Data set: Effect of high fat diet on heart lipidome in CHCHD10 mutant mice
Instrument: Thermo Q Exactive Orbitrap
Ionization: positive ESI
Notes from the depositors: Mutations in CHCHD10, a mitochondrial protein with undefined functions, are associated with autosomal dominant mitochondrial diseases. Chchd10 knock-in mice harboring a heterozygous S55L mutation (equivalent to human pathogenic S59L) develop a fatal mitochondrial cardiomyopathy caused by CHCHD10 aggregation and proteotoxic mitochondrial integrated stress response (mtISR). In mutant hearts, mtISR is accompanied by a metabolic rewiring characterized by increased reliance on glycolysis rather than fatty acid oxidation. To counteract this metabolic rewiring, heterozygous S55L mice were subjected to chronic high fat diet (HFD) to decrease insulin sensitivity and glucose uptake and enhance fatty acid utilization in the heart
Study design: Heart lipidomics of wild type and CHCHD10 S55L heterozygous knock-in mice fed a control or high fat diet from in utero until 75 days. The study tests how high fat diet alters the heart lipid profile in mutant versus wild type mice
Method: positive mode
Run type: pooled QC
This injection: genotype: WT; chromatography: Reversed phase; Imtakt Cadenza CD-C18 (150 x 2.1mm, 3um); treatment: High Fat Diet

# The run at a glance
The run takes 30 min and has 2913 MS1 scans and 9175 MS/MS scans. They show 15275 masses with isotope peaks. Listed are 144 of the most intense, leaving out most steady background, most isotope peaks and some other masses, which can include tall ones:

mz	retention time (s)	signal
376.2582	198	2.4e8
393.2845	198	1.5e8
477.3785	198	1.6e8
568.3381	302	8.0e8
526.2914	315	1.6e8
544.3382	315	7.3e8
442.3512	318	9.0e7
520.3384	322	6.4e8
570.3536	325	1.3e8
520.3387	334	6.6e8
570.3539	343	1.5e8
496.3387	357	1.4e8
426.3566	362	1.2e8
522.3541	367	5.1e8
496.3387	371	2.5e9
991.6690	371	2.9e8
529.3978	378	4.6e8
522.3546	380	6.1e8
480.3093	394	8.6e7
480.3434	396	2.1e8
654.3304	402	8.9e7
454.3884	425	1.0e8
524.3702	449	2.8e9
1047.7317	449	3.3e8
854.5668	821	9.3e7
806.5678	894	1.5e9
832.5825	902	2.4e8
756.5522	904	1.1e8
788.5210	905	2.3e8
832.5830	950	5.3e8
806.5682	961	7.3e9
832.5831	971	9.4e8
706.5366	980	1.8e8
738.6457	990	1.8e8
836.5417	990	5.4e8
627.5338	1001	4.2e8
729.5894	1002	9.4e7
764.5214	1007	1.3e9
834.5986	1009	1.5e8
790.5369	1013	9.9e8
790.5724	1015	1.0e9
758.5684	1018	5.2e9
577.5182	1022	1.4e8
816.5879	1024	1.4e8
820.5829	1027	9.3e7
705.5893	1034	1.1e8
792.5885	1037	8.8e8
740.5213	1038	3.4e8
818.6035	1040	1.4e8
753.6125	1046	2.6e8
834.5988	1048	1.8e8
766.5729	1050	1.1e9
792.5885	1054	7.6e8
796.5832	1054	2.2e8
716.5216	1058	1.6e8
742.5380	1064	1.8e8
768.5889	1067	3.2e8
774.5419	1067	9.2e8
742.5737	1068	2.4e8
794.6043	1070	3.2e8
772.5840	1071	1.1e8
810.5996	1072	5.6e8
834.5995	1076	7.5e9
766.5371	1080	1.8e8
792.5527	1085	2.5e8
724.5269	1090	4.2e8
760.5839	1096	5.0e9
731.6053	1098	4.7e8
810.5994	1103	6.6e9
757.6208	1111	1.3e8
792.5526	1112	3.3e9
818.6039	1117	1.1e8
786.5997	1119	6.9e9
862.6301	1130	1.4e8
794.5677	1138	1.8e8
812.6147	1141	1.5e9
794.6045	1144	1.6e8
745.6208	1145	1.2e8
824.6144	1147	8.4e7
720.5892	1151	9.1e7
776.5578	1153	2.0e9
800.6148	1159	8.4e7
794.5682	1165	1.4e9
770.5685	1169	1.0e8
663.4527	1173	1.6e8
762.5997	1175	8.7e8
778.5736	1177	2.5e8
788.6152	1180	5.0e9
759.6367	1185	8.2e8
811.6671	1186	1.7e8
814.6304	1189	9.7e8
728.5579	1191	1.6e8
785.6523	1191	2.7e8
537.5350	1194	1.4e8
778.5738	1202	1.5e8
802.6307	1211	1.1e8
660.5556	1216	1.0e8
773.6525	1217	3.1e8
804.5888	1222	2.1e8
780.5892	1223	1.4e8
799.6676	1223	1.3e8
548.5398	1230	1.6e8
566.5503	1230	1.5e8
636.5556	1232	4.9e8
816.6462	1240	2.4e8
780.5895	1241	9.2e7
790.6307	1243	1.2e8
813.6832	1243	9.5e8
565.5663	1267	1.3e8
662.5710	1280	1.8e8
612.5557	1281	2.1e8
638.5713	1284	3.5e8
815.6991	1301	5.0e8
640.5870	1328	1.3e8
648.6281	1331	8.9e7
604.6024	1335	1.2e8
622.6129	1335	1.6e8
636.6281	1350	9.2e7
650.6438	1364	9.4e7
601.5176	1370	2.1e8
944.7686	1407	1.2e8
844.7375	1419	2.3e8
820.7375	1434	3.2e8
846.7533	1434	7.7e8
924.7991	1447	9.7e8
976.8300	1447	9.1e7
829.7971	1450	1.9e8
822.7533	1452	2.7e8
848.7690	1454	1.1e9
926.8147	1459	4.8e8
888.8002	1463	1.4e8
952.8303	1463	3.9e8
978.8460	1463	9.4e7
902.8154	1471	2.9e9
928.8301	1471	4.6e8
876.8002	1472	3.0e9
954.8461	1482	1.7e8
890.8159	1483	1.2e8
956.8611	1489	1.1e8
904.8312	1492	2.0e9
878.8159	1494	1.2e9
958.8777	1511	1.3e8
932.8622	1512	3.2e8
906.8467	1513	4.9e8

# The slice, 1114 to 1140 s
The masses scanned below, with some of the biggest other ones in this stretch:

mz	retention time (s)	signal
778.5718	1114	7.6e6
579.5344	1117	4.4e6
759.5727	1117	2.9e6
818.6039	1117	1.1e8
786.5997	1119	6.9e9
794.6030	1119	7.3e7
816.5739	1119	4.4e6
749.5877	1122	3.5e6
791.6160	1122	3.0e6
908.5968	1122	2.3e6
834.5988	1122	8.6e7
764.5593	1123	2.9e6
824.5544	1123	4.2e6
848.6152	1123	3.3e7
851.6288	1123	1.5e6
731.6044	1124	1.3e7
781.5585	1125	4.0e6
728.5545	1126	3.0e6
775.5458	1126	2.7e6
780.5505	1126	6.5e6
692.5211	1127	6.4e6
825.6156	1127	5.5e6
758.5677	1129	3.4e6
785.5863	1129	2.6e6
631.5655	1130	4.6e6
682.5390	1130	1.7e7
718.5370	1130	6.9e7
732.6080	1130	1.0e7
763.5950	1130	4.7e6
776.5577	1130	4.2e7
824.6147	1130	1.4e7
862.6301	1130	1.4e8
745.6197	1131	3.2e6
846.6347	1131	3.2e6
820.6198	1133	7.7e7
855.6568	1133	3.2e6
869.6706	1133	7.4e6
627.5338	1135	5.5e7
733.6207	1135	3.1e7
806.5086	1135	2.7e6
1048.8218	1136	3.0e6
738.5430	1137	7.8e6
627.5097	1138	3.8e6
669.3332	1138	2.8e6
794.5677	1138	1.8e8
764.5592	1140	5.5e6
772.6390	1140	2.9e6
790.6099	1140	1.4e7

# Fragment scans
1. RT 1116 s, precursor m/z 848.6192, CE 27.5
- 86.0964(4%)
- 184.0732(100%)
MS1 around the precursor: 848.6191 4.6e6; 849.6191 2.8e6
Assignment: Ion C49H87NO8P+, likely [M+H]+ of C49H86NO8P; structure open. Estimated probability 0.97.
Peak formulas, by exact mass:
  86.0964 C5H12N+

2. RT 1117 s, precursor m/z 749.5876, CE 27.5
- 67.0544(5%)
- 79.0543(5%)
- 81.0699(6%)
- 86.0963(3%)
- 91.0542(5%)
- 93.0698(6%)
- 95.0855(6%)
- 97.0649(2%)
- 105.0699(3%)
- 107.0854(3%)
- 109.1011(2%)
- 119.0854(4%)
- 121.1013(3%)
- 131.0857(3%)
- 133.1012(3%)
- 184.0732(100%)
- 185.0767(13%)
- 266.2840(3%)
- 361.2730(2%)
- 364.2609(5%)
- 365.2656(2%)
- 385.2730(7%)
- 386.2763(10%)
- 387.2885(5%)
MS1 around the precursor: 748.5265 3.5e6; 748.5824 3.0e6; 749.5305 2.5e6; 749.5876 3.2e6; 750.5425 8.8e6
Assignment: Fragments with one fitting formula: 95.0855 C7H11+, 93.0698 C7H9+, 81.0699 C6H9+, 67.0544 C5H7+.

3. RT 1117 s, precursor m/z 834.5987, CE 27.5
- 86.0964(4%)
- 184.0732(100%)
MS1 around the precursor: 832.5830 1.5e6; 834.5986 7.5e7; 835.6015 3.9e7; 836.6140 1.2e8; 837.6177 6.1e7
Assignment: Lipid PC 40:6 (C48H84NO8P, [M+H]+); chains and positions are not fixed. Estimated probability 0.98.

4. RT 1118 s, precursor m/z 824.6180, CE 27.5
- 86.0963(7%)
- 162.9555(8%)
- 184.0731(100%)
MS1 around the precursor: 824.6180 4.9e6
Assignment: Ion formula C47H87NO8P+; adduct and structure open. Estimated probability 0.99. Likely class: Glycerophospholipids.
Peak formulas, by exact mass:
  86.0963 C5H12N+

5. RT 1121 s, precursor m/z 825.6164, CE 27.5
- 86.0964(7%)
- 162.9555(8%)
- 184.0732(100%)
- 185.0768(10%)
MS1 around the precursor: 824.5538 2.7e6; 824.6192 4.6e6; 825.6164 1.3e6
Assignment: Best ion formula, uncertain: C47H87NO8P+.

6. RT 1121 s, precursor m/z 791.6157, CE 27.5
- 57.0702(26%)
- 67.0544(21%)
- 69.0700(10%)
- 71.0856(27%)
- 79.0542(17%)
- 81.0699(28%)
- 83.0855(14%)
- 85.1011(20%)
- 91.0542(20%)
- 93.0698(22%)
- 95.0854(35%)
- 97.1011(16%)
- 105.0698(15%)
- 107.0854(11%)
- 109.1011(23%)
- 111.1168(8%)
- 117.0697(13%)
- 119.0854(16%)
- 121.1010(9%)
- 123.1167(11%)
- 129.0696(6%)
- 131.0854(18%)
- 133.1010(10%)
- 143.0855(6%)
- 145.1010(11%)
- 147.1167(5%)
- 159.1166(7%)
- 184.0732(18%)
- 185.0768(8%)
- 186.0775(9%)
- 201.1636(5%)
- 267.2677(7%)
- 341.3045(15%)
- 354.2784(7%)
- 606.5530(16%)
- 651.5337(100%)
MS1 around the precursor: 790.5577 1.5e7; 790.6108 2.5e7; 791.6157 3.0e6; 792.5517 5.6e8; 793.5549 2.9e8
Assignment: Fragments with one fitting formula: 159.1166 C12H15+, 147.1167 C11H15+, 145.1010 C11H13+, 143.0855 C11H11+, 133.1010 C10H13+, 131.0854 C10H11+, 129.0696 C10H9+, 123.1167 C9H15+, 121.1010 C9H13+, 119.0854 C9H11+, 117.0697 C9H9+, 111.1168 C8H15+, 109.1011 C8H13+, 107.0854 C8H11+, 105.0698 C8H9+, 97.1011 C7H13+, 95.0854 C7H11+, 93.0698 C7H9+, 91.0542 C7H7+, 85.1011 C6H13+, 83.0855 C6H11+, 81.0699 C6H9+, 79.0542 C6H7+, 71.0856 C5H11+, 69.0700 C5H9+, 67.0544 C5H7+, 57.0702 C4H9+. Possible markers: 91.0542 (benzyl or tropylium). The spectrum may be mixed.

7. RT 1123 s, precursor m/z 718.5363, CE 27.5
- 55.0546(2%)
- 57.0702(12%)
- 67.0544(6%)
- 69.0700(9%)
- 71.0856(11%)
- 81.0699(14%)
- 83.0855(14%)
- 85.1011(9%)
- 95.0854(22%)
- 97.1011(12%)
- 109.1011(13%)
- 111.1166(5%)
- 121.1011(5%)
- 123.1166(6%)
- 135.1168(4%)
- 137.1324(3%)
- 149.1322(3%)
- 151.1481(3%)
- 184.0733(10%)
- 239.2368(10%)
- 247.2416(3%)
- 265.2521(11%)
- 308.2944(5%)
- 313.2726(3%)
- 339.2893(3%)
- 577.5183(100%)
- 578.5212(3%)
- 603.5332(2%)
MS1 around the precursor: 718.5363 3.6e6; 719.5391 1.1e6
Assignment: Ion formula C39H77NO8P+; adduct and structure open. Estimated probability 1.00. Likely class: Glycerophospholipids.
Peak formulas, by exact mass:
  57.0702 C4H9+
  67.0544 C5H7+
  69.0700 C5H9+
  71.0856 C5H11+
  81.0699 C6H9+
  83.0855 C6H11+
  85.1011 C6H13+
  95.0854 C7H11+
  97.1011 C7H13+
  109.1011 C8H13+
  111.1166 C8H15+
  121.1011 C9H13+
  123.1166 C9H15+
  135.1168 C10H15+
  239.2368 C16H31O+
  265.2521 C18H33O+
  308.2944 C20H38NO+
  577.5183 C37H69O4+

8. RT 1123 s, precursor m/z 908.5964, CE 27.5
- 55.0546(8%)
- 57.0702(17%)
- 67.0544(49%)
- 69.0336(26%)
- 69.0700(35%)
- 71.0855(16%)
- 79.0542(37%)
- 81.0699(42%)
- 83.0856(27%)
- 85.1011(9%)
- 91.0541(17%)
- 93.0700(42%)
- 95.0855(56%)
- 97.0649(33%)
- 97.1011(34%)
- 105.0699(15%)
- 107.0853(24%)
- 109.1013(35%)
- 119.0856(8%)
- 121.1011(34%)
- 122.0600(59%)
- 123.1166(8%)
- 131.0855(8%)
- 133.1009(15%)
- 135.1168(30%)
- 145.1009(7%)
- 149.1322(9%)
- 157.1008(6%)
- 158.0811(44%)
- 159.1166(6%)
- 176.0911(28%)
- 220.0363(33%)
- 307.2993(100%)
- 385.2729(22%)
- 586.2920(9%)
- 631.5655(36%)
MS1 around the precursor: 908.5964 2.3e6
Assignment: Fragments with one fitting formula: 159.1166 C12H15+, 158.0811 C7H12NO3+, 157.1008 C12H13+, 149.1322 C11H17+, 145.1009 C11H13+, 135.1168 C10H15+, 133.1009 C10H13+, 131.0855 C10H11+, 123.1166 C9H15+, 122.0600 C7H8NO+, 121.1011 C9H13+, 119.0856 C9H11+, 109.1013 C8H13+, 107.0853 C8H11+, 105.0699 C8H9+, 97.1011 C7H13+, 97.0649 C6H9O+, 95.0855 C7H11+, 93.0700 C7H9+, 91.0541 C7H7+, 85.1011 C6H13+, 83.0856 C6H11+, 81.0699 C6H9+, 79.0542 C6H7+, 71.0855 C5H11+, 69.0700 C5H9+, 69.0336 C4H5O+, 67.0544 C5H7+, 57.0702 C4H9+, 55.0546 C4H7+. Possible markers: 91.0541 (benzyl or tropylium).

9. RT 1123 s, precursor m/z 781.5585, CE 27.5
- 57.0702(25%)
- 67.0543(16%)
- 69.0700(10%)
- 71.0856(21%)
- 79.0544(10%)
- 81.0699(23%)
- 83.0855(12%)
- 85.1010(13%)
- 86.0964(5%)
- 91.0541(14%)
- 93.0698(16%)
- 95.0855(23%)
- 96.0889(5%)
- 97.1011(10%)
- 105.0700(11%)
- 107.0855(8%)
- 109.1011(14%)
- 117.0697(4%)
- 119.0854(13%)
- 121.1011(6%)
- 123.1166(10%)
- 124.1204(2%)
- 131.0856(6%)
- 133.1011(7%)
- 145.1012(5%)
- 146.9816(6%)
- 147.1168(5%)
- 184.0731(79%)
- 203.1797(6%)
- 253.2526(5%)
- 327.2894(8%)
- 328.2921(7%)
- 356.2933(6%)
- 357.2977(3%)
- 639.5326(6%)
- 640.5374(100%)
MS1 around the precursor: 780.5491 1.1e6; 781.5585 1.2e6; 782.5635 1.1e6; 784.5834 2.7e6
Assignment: Fragments with one fitting formula: 133.1011 C10H13+, 131.0856 C10H11+, 123.1166 C9H15+, 121.1011 C9H13+, 119.0854 C9H11+, 109.1011 C8H13+, 107.0855 C8H11+, 105.0700 C8H9+, 97.1011 C7H13+, 95.0855 C7H11+, 93.0698 C7H9+, 91.0541 C7H7+, 86.0964 C5H12N+, 85.1010 C6H13+, 83.0855 C6H11+, 81.0699 C6H9+, 79.0544 C6H7+, 71.0856 C5H11+, 69.0700 C5H9+, 67.0543 C5H7+, 57.0702 C4H9+.

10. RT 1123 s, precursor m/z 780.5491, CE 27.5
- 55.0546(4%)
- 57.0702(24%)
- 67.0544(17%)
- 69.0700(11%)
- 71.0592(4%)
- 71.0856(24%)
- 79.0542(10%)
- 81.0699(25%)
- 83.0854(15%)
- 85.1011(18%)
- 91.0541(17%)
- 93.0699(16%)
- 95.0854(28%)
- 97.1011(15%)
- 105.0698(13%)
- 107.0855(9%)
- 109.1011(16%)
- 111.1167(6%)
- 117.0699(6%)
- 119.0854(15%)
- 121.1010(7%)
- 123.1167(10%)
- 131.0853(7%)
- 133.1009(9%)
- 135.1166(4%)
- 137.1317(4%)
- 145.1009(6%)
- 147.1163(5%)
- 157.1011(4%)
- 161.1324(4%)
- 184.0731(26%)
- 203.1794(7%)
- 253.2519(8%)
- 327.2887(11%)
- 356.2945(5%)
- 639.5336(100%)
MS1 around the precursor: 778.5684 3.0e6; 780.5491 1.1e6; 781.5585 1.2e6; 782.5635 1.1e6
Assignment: Fragments with one fitting formula: 147.1163 C11H15+, 145.1009 C11H13+, 133.1009 C10H13+, 131.0853 C10H11+, 123.1167 C9H15+, 121.1010 C9H13+, 119.0854 C9H11+, 117.0699 C9H9+, 111.1167 C8H15+, 109.1011 C8H13+, 107.0855 C8H11+, 105.0698 C8H9+, 97.1011 C7H13+, 95.0854 C7H11+, 93.0699 C7H9+, 91.0541 C7H7+, 85.1011 C6H13+, 83.0854 C6H11+, 81.0699 C6H9+, 79.0542 C6H7+, 71.0856 C5H11+, 69.0700 C5H9+, 67.0544 C5H7+, 57.0702 C4H9+. Possible markers: 91.0541 (benzyl or tropylium).

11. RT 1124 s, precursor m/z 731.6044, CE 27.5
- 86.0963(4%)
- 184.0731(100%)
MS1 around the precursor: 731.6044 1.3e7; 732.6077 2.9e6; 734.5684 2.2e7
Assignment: Ion formula C41H84N2O6P+; adduct and structure open. Estimated probability 1.00.

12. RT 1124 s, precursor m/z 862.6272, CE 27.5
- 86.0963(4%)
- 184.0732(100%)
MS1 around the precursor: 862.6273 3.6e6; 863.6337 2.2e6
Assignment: Ion C50H89NO8P+, likely [M+H]+ of C50H88NO8P; structure open. Estimated probability 0.93. Likely class: Glycerophospholipids.
Peak formulas, by exact mass:
  86.0963 C5H12N+

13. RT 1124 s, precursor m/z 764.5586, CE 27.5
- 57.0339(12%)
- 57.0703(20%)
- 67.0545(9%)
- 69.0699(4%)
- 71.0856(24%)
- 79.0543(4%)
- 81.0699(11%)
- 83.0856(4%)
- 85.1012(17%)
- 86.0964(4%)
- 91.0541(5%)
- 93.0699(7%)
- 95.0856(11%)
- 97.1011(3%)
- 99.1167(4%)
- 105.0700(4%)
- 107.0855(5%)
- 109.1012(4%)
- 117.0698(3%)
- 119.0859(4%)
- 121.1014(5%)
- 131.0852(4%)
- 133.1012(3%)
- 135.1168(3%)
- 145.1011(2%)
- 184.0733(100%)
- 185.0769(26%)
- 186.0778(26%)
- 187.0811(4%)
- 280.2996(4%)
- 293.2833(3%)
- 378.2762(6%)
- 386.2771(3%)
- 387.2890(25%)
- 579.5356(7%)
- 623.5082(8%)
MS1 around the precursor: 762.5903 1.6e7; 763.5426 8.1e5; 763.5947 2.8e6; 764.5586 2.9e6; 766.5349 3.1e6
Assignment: ether phosphatidylcholine; PC O-36:6; C44H78NO7P; [M+H]+.
Peak formulas, by exact mass:
  57.0339 C3H5O+
  57.0703 C4H9+
  67.0545 C5H7+
  71.0856 C5H11+
  79.0543 C6H7+
  81.0699 C6H9+
  83.0856 C6H11+
  85.1012 C6H13+
  91.0541 C7H7+
  93.0699 C7H9+
  95.0856 C7H11+
  105.0700 C8H9+
  107.0855 C8H11+
  109.1012 C8H13+
  119.0859 C9H11+
  121.1014 C9H13+
  378.2762 C19H41NO4P+
  387.2890 C25H39O3+
  579.5356 C37H71O4+

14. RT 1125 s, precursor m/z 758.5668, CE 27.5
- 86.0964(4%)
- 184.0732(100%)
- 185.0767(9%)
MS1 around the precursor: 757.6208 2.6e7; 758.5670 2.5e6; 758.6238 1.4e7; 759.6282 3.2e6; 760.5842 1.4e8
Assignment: Ion C42H81NO8P+, likely [M+H]+ of C42H80NO8P; structure open. Estimated probability 0.94.

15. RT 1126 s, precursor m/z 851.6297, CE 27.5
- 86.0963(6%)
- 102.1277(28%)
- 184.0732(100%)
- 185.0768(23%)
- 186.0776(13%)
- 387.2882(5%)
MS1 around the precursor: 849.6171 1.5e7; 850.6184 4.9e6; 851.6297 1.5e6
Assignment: Best ion formula, uncertain: C48H88N2O8P+. Another ion of the same compound would help confirm this. Estimated probability 0.83.
Peak formulas, by exact mass:
  86.0963 C5H12N+
  102.1277 C6H16N+
  387.2882 C25H39O3+

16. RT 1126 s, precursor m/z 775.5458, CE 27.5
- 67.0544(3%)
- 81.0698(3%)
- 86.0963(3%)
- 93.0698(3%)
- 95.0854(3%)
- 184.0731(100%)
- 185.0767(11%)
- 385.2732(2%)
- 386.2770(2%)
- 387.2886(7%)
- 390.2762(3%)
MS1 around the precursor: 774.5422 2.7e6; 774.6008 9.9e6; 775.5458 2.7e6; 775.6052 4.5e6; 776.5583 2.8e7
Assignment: Best ion formula, uncertain: C45H77NO7P+. The selected precursor is its M+1 isotope peak. Estimated probability 0.58. The spectrum may be mixed.

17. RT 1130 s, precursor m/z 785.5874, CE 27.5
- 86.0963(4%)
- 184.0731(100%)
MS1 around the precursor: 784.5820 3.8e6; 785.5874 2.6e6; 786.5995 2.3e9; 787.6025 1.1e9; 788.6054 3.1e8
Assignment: Probably PC 36:3, C44H82NO8P, as [M+H]+. The selected precursor is its M+1 isotope peak. Estimated probability 0.85.

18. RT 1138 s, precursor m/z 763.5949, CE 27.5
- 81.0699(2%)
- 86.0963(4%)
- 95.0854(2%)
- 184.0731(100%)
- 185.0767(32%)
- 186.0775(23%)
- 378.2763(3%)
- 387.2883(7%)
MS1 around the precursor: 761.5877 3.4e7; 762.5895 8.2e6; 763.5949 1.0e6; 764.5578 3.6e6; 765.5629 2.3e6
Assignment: Best ion formula, uncertain: C41H84N2O8P+. Estimated probability 0.68.
Peak formulas, by exact mass:
  86.0963 C5H12N+
  387.2883 C25H39O3+

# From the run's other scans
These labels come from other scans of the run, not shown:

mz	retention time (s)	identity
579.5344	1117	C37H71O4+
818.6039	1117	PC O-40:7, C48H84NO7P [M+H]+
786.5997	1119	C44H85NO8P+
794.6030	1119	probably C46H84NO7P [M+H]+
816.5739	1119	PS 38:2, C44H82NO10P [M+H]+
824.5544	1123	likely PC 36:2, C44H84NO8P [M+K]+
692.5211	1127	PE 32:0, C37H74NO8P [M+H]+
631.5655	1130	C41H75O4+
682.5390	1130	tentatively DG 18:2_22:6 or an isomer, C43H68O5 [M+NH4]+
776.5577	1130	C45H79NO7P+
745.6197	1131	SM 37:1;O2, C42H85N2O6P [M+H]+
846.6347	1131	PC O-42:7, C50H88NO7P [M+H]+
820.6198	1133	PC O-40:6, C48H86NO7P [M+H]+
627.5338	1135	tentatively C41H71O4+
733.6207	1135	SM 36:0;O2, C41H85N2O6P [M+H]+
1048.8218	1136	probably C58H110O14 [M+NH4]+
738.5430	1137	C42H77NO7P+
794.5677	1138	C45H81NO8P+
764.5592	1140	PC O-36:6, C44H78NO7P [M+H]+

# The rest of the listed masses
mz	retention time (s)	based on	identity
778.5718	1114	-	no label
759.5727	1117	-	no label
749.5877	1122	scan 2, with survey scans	probably an isotope peak of 748.5812
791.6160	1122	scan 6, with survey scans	probably an isotope peak of 786.5997
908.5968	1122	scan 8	no label
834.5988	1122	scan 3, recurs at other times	PC 40:6, C48H84NO8P [M+H]+ (perhaps background, or a peak's tail)
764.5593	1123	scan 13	PC O-36:6, C44H78NO7P [M+H]+
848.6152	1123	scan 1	probably C49H86NO8P [M+H]+
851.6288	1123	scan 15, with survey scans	probably an isotope peak of 848.6152, and not the ion that its scan alone suggests
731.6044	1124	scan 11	C41H84N2O6P+
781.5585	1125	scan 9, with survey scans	probably an isotope peak of 780.5505
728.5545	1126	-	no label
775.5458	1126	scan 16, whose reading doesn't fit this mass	no label
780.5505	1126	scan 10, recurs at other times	no label (perhaps background, or a peak's tail)
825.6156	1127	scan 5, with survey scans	probably an isotope peak of 824.6147
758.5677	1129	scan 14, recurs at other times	probably C42H80NO8P [M+H]+ (perhaps background, or a peak's tail)
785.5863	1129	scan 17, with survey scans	probably an isotope peak of 784.5825
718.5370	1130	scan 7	C39H77NO8P+
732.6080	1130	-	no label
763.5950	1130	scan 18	tentatively C41H84N2O8P+
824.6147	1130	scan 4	C47H87NO8P+
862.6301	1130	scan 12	probably C50H88NO8P [M+H]+
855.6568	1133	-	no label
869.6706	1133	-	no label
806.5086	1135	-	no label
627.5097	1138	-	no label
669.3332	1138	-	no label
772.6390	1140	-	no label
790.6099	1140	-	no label